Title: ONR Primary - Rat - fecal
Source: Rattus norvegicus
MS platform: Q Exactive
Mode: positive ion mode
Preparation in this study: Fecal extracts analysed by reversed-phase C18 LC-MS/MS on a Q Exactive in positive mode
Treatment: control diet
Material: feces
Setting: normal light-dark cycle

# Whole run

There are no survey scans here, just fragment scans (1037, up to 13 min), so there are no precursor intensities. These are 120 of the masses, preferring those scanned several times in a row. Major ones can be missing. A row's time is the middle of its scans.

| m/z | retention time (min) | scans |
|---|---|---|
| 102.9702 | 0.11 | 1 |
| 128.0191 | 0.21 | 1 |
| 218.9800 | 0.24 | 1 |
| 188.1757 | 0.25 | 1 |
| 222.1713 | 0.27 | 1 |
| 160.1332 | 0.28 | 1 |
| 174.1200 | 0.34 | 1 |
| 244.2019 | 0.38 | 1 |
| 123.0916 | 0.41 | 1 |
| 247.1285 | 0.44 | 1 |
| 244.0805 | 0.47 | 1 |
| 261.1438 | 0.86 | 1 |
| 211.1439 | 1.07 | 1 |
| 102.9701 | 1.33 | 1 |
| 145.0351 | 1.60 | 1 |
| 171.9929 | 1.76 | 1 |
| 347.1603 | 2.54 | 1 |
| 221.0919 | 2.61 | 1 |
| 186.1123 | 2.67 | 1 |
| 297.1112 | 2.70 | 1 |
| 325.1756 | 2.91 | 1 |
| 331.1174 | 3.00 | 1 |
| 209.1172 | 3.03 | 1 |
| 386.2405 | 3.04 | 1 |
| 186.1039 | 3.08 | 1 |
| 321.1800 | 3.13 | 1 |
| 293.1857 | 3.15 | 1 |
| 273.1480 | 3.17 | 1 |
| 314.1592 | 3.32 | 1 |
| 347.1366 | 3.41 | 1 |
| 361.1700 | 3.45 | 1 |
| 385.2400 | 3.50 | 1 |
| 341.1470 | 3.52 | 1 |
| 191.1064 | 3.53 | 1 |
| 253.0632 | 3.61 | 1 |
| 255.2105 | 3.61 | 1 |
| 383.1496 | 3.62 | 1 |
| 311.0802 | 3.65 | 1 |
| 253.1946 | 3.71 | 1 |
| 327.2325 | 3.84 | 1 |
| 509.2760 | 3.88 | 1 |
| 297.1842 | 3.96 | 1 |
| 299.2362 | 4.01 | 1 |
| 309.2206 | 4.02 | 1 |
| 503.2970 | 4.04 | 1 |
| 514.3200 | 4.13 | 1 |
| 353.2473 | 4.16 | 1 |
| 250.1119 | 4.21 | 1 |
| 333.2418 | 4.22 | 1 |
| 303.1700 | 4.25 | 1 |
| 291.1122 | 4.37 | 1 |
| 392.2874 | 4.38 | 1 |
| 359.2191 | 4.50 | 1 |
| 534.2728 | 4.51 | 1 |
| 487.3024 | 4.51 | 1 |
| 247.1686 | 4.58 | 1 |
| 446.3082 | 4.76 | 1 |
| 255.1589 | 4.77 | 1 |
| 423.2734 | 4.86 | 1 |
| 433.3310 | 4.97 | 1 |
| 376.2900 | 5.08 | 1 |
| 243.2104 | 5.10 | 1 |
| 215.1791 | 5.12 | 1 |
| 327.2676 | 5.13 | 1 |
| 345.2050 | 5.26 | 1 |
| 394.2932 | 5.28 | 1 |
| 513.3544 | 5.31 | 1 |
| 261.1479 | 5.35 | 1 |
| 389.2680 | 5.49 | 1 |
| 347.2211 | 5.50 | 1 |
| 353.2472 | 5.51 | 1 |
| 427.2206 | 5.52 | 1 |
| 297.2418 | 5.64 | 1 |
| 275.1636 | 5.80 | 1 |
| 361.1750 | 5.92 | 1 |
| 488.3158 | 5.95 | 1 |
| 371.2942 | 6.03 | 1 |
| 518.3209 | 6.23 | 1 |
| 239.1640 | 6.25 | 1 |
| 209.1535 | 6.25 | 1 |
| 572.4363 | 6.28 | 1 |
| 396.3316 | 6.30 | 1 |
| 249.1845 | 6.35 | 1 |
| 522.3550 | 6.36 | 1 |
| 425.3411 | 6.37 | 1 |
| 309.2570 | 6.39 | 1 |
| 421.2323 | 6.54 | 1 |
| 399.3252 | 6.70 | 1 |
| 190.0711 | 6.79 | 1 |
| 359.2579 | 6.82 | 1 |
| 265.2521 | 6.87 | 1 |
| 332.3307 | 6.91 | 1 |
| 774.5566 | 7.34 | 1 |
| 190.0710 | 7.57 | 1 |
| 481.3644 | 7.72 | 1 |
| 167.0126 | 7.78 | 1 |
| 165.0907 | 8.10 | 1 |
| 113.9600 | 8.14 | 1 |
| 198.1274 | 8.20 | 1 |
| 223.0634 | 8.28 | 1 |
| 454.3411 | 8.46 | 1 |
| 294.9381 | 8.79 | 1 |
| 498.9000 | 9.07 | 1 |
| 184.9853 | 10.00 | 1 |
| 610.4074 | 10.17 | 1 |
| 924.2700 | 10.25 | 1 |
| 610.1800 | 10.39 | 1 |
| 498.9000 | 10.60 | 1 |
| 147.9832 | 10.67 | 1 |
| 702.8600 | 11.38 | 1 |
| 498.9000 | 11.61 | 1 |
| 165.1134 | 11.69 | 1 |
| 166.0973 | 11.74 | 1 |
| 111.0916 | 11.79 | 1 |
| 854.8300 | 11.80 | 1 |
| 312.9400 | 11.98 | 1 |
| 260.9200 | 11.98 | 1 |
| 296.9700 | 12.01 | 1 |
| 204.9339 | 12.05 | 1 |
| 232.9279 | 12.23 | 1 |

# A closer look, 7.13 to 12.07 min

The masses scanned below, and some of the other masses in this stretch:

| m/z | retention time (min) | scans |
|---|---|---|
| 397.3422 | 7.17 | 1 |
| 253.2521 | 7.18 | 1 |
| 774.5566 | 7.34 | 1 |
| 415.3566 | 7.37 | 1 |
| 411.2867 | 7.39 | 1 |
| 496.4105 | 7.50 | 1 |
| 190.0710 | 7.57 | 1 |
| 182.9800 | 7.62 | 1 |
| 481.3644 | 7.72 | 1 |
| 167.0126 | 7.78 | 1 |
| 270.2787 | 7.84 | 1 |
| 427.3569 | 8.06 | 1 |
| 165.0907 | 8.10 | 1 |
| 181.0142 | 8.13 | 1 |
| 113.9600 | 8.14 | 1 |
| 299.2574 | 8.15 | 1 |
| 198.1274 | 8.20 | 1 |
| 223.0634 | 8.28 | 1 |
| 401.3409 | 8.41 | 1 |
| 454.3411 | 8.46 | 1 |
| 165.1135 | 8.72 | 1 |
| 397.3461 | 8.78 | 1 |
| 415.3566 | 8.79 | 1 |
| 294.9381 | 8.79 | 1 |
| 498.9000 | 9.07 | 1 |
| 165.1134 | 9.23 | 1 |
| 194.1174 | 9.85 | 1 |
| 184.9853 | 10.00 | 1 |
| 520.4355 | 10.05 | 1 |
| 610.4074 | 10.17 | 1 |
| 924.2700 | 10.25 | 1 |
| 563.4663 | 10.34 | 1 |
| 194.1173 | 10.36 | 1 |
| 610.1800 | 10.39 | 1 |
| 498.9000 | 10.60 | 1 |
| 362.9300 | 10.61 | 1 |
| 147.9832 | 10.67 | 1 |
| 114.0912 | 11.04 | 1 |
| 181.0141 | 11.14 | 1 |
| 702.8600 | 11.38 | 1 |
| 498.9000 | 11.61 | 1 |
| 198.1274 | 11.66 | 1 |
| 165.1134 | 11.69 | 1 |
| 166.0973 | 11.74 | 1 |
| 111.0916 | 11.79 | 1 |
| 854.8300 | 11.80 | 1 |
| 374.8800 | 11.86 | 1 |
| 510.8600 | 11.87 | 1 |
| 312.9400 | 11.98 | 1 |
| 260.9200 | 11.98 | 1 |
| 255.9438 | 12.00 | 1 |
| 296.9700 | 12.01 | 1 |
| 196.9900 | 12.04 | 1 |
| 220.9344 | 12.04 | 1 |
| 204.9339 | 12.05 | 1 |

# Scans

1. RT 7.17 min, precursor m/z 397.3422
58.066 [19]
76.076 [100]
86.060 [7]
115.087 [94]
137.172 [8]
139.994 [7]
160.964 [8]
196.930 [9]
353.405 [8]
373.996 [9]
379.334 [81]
Likely formula C23H44N2O3 ([M+H]+, ion C23H45N2O3+). (p = 0.88). Class: Carboxylic acids and derivatives.
Annotated peaks:
- 58.066 = C3H8N+
- 76.076 = C3H10NO+
- 86.060 = C4H8NO+
- 115.087 = C5H11N2O+

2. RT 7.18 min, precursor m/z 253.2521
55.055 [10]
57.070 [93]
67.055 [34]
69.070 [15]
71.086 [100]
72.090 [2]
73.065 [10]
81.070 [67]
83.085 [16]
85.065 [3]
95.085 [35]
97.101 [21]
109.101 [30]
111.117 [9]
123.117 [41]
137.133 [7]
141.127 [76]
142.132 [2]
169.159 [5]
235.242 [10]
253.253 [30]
The ion is C17H33O+. (p = 1.00).
Annotated peaks:
- 55.055 = C4H7+
- 57.070 = C4H9+
- 67.055 = C5H7+
- 69.070 = C5H9+
- 71.086 = C5H11+
- 73.065 = C4H9O+
- 81.070 = C6H9+
- 83.085 = C6H11+
- 95.085 = C7H11+
- 97.101 = C7H13+
- 109.101 = C8H13+
- 111.117 = C8H15+
- 123.117 = C9H15+
- 137.133 = C10H17+
- 141.127 = C9H17O+
- 169.159 = C11H21O+ (C6H12 lost)
- 235.242 = C17H31+ (H2O lost)
- 253.253 = precursor

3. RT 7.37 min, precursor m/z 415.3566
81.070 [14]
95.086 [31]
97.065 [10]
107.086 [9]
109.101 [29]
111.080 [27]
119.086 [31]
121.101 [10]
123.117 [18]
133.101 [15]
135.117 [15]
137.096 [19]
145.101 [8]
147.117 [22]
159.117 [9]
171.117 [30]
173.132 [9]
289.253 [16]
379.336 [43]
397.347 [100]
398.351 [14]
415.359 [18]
Likely formula C28H46O2 ([M+H]+, ion C28H47O2+). (p = 0.88). Class: Steroids and steroid derivatives.
Annotated peaks:
- 81.070 = C6H9+
- 95.086 = C7H11+
- 97.065 = C6H9O+
- 107.086 = C8H11+
- 109.101 = C8H13+
- 111.080 = C7H11O+
- 119.086 = C9H11+
- 121.101 = C9H13+
- 123.117 = C9H15+
- 133.101 = C10H13+
- 135.117 = C10H15+
- 137.096 = C9H13O+
- 145.101 = C11H13+
- 147.117 = C11H15+
- 159.117 = C12H15+
- 171.117 = C13H15+
- 173.132 = C13H17+
- 289.253 = C20H33O+
- 379.336 = C28H43+ (2 H2O lost)
- 397.347 = C28H45O+ (H2O lost)
- 415.359 = precursor

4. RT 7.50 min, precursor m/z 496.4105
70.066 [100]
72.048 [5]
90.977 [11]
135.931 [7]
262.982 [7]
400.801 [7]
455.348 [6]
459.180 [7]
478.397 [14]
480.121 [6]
By mass alone: 70.066 C4H8N+. Ranked ion formulas (unconfirmed): C28H54N3O4+ 0.42.

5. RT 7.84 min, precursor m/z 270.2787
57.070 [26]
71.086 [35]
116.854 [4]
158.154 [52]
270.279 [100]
Likely formula C17H35NO ([M+H]+, ion C17H36NO+). (p = 0.97).
Annotated peaks:
- 57.070 = C4H9+
- 71.086 = C5H11+
- 158.154 = C9H20NO+
- 270.279 = precursor
Structure candidates for C17H35NO [M+H]+, most likely first:
- 0.28 N,N-bis(2-ethylhexyl)formamide, CCCCC(CC)CN(C=O)CC(CC)CCCC
- 0.06 N,N-dioctylformamide, CCCCCCCCN(C=O)CCCCCCCC
- 0.04 N-octylnonanamide, CCCCCCCCNC(=O)CCCCCCCC
- 0.62 other

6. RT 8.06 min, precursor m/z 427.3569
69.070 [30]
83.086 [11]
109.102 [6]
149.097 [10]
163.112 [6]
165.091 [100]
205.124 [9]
The ion is C29H47O2+. (p = 0.99). Class: Prenol lipids.
Annotated peaks:
- 69.070 = C5H9+
- 83.086 = C6H11+
- 109.102 = C8H13+
- 149.097 = C10H13O+
- 163.112 = C11H15O+
- 165.091 = C10H13O2+

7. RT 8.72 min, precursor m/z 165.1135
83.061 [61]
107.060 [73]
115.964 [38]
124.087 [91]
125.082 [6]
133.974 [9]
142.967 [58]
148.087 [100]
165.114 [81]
The ion is C8H13N4+. (p = 1.00).
Annotated peaks:
- 83.061 = C4H7N2+ (C4H6N2 lost)
- 107.060 = C6H7N2+ (C2H6N2 lost)
- 124.087 = C6H10N3+ (C2H3N lost)
- 125.082 = C5H9N4+ (C3H4 lost)
- 148.087 = C8H10N3+ (NH3 lost)
- 165.114 = precursor

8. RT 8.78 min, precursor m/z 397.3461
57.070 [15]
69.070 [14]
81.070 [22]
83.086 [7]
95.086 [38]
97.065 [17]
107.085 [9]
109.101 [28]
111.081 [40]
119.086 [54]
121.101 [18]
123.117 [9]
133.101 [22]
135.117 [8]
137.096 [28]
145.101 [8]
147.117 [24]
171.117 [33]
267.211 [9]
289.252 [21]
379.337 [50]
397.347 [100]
The ion is C28H45O+. (p = 1.00). Class: Steroids and steroid derivatives.
Annotated peaks:
- 57.070 = C4H9+
- 69.070 = C5H9+
- 81.070 = C6H9+
- 83.086 = C6H11+
- 95.086 = C7H11+
- 97.065 = C6H9O+
- 107.085 = C8H11+
- 109.101 = C8H13+
- 111.081 = C7H11O+
- 119.086 = C9H11+
- 121.101 = C9H13+
- 123.117 = C9H15+
- 133.101 = C10H13+
- 135.117 = C10H15+
- 137.096 = C9H13O+
- 145.101 = C11H13+
- 147.117 = C11H15+
- 171.117 = C13H15+
- 267.211 = C20H27+
- 289.252 = C20H33O+
- 379.337 = C28H43+ (H2O lost)
- 397.347 = precursor

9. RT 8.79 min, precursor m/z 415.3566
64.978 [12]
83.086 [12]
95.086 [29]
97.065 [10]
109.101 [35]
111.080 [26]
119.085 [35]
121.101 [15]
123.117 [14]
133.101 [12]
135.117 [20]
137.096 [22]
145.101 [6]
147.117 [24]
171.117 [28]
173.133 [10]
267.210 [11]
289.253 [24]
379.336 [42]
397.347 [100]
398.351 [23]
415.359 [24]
Likely formula C28H46O2 ([M+H]+, ion C28H47O2+). (p = 0.88). Class: Steroids and steroid derivatives.
Annotated peaks:
- 83.086 = C6H11+
- 95.086 = C7H11+
- 97.065 = C6H9O+
- 109.101 = C8H13+
- 111.080 = C7H11O+
- 119.085 = C9H11+
- 121.101 = C9H13+
- 123.117 = C9H15+
- 133.101 = C10H13+
- 135.117 = C10H15+
- 137.096 = C9H13O+
- 145.101 = C11H13+
- 147.117 = C11H15+
- 171.117 = C13H15+
- 173.133 = C13H17+
- 289.253 = C20H33O+
- 379.336 = C28H43+ (2 H2O lost)
- 397.347 = C28H45O+ (H2O lost)
- 415.359 = precursor

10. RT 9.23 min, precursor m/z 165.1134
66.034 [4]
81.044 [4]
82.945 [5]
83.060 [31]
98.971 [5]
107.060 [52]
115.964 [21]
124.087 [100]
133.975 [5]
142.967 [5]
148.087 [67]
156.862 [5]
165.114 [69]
The ion is C8H13N4+. (p = 1.00).
Annotated peaks:
- 66.034 = C4H4N+ (C4H9N3 lost)
- 81.044 = C4H5N2+ (C4H8N2 lost)
- 83.060 = C4H7N2+ (C4H6N2 lost)
- 107.060 = C6H7N2+ (C2H6N2 lost)
- 124.087 = C6H10N3+ (C2H3N lost)
- 148.087 = C8H10N3+ (NH3 lost)
- 165.114 = precursor

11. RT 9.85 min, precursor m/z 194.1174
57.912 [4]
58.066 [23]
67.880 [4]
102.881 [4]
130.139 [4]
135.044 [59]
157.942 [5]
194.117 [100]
Likely formula C11H15NO2 ([M+H]+, ion C11H16NO2+). (p = 0.93).
Annotated peaks:
- 58.066 = C3H8N+
- 135.044 = C8H7O2+ (C3H9N lost)
- 194.117 = precursor
Structure candidates for C11H15NO2 [M+H]+, most likely first:
- 0.17 1,3-Benzodioxolylbutanamine, CCC(N)Cc1ccc2c(c1)OCO2
- 0.03 3-[[ethyl(methyl)amino]methyl]benzoic acid, CCN(C)Cc1cccc(C(=O)O)c1
- 0.80 other

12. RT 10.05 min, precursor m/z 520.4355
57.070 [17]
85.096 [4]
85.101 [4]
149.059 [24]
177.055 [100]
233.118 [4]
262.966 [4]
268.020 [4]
Likely formula C32H54O4 ([M+NH4]+, ion C32H58NO4+). (p = 0.99).
Annotated peaks:
- 57.070 = C4H9+
- 149.059 = C9H9O2+
- 177.055 = C10H9O3+
- 233.118 = C14H17O3+

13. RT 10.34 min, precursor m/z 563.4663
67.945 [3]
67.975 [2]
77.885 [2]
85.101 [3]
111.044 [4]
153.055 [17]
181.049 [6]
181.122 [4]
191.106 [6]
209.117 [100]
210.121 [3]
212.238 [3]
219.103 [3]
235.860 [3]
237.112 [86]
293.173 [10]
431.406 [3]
The ion is C35H63O5+. (p = 0.98).
Annotated peaks:
- 153.055 = C8H9O3+
- 181.049 = C9H9O4+
- 191.106 = C12H15O2+
- 209.117 = C12H17O3+
- 237.112 = C13H17O4+

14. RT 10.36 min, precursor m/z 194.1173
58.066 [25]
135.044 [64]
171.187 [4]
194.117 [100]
Likely formula C11H15NO2 ([M+H]+, ion C11H16NO2+). (p = 0.91).
Annotated peaks:
- 58.066 = C3H8N+
- 135.044 = C8H7O2+ (C3H9N lost)
- 194.117 = precursor
Structure candidates for C11H15NO2 [M+H]+, most likely first:
- 0.12 1,3-Benzodioxolylbutanamine, CCC(N)Cc1ccc2c(c1)OCO2
- 0.06 3-[[ethyl(methyl)amino]methyl]benzoic acid, CCN(C)Cc1cccc(C(=O)O)c1
- 0.06 CNC(C)Cc1cccc(C(=O)O)c1 (in silico)
- 0.76 other

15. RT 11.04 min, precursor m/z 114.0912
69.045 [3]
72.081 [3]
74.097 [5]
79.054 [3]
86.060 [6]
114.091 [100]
Likely formula C6H11NO ([M+H]+, ion C6H12NO+). (p = 0.94).
Annotated peaks:
- 72.081 = C4H10N+ (C2H2O lost)
- 79.054 = C6H7+ (H2O + NH3 lost)
- 86.060 = C4H8NO+ (C2H4 lost)
- 114.091 = precursor
Structure candidates for C6H11NO [M+H]+, most likely first:
- 0.11 1-[(Z)-ethylideneamino]-2-methylprop-1-en-1-ol, CC=NC(O)=C(C)C
- 0.05 1-Ethyl-2-pyrrolidinone, CCN1CCCC1=O
- 0.84 other

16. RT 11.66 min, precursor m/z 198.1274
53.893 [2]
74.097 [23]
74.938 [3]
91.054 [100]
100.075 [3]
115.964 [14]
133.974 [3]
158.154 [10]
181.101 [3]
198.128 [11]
The ion is C14H16N+. (p = 1.00). Class: Benzene and substituted derivatives.
Annotated peaks:
- 91.054 = C7H7+
- 198.128 = precursor

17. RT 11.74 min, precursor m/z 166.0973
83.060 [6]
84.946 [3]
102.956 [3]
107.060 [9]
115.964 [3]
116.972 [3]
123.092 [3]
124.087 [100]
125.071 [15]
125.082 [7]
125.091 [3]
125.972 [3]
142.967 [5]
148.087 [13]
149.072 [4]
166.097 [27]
The ion is C8H12N3O+. (p = 0.99).
Annotated peaks:
- 83.060 = C4H7N2+ (C4H5NO lost)
- 107.060 = C6H7N2+ (C2H5NO lost)
- 124.087 = C6H10N3+ (C2H2O lost)
- 125.071 = C6H9N2O+ (C2H3N lost)
- 148.087 = C8H10N3+ (H2O lost)
- 149.072 = C8H9N2O+ (NH3 lost)
- 166.097 = precursor

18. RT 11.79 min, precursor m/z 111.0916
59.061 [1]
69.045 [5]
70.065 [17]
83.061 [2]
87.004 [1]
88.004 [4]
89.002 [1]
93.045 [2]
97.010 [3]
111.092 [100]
The ion is C6H11N2+. (p = 1.00).
Annotated peaks:
- 59.061 = C2H7N2+ (C4H4 lost)
- 69.045 = C3H5N2+ (C3H6 lost)
- 70.065 = C4H8N+ (C2H3N lost)
- 83.061 = C4H7N2+ (C2H4 lost)
- 111.092 = precursor

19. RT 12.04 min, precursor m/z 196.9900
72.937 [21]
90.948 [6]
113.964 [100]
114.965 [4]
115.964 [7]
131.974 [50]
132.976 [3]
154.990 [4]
Reads as inorganic or metal-containing ion. (p = 0.80)

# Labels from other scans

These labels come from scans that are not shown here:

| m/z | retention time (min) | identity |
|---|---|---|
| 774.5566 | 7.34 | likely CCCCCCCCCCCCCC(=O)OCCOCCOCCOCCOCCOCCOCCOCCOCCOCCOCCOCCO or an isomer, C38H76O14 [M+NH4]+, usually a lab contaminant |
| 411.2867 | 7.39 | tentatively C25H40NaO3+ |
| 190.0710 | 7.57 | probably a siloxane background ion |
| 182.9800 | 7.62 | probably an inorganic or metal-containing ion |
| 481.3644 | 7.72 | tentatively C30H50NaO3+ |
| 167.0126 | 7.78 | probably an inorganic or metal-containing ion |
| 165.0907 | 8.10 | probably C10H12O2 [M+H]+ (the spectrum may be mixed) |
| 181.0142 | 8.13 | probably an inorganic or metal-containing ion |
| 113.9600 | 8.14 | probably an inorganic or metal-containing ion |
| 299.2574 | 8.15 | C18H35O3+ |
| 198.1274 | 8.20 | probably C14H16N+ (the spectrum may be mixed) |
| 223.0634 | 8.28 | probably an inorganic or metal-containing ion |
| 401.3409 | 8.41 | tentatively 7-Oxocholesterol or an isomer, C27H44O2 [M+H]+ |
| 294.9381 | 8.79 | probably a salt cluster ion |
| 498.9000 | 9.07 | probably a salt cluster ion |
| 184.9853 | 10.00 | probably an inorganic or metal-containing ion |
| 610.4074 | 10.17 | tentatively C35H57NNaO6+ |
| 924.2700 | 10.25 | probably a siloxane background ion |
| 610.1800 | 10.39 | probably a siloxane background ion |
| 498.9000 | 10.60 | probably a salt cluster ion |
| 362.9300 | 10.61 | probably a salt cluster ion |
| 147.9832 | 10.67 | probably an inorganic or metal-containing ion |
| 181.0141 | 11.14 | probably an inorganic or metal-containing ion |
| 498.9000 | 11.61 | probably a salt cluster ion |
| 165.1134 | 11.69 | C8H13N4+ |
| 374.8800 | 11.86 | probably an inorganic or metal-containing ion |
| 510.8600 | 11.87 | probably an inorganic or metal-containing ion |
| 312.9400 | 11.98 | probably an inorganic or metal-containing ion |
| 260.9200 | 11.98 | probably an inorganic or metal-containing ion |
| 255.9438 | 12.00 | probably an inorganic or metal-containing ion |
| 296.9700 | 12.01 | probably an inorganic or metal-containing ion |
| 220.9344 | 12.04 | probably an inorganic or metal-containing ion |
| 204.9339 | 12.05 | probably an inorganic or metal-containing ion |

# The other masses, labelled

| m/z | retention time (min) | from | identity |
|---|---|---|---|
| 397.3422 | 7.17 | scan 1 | probably C23H44N2O3 [M+H]+ |
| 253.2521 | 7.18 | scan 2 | C17H33O+ |
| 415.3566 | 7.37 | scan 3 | probably C28H46O2 [M+H]+ |
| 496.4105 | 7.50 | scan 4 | no label |
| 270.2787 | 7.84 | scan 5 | probably C17H35NO [M+H]+ |
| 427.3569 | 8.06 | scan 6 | C29H47O2+ |
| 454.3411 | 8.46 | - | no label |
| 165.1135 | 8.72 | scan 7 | C8H13N4+ |
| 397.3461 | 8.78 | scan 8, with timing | probably [M+H-H2O]+ of the molecule that gives 415.3566 (C28H46O2) |
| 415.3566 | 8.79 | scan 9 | probably C28H46O2 [M+H]+ |
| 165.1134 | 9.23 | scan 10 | C8H13N4+ |
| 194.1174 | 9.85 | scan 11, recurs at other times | probably C11H15NO2 [M+H]+ (perhaps background, or a peak's tail) |
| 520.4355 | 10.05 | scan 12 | probably C32H54O4 [M+NH4]+ |
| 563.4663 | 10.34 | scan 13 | C35H63O5+ |
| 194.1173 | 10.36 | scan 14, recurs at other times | probably C11H15NO2 [M+H]+ (perhaps background, or a peak's tail) |
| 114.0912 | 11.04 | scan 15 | probably C6H11NO [M+H]+ |
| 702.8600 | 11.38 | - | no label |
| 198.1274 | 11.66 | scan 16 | C14H16N+ |
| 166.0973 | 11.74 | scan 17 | C8H12N3O+ |
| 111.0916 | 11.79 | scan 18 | C6H11N2+ |
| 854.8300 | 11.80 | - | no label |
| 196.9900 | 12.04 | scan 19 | probably an inorganic or metal-containing ion |

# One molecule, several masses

- At 8.79 min, 2 masses probably come from one molecule, C28H46O2: 415.3566 [M+H]+ and 397.3461 [M+H-H2O]+.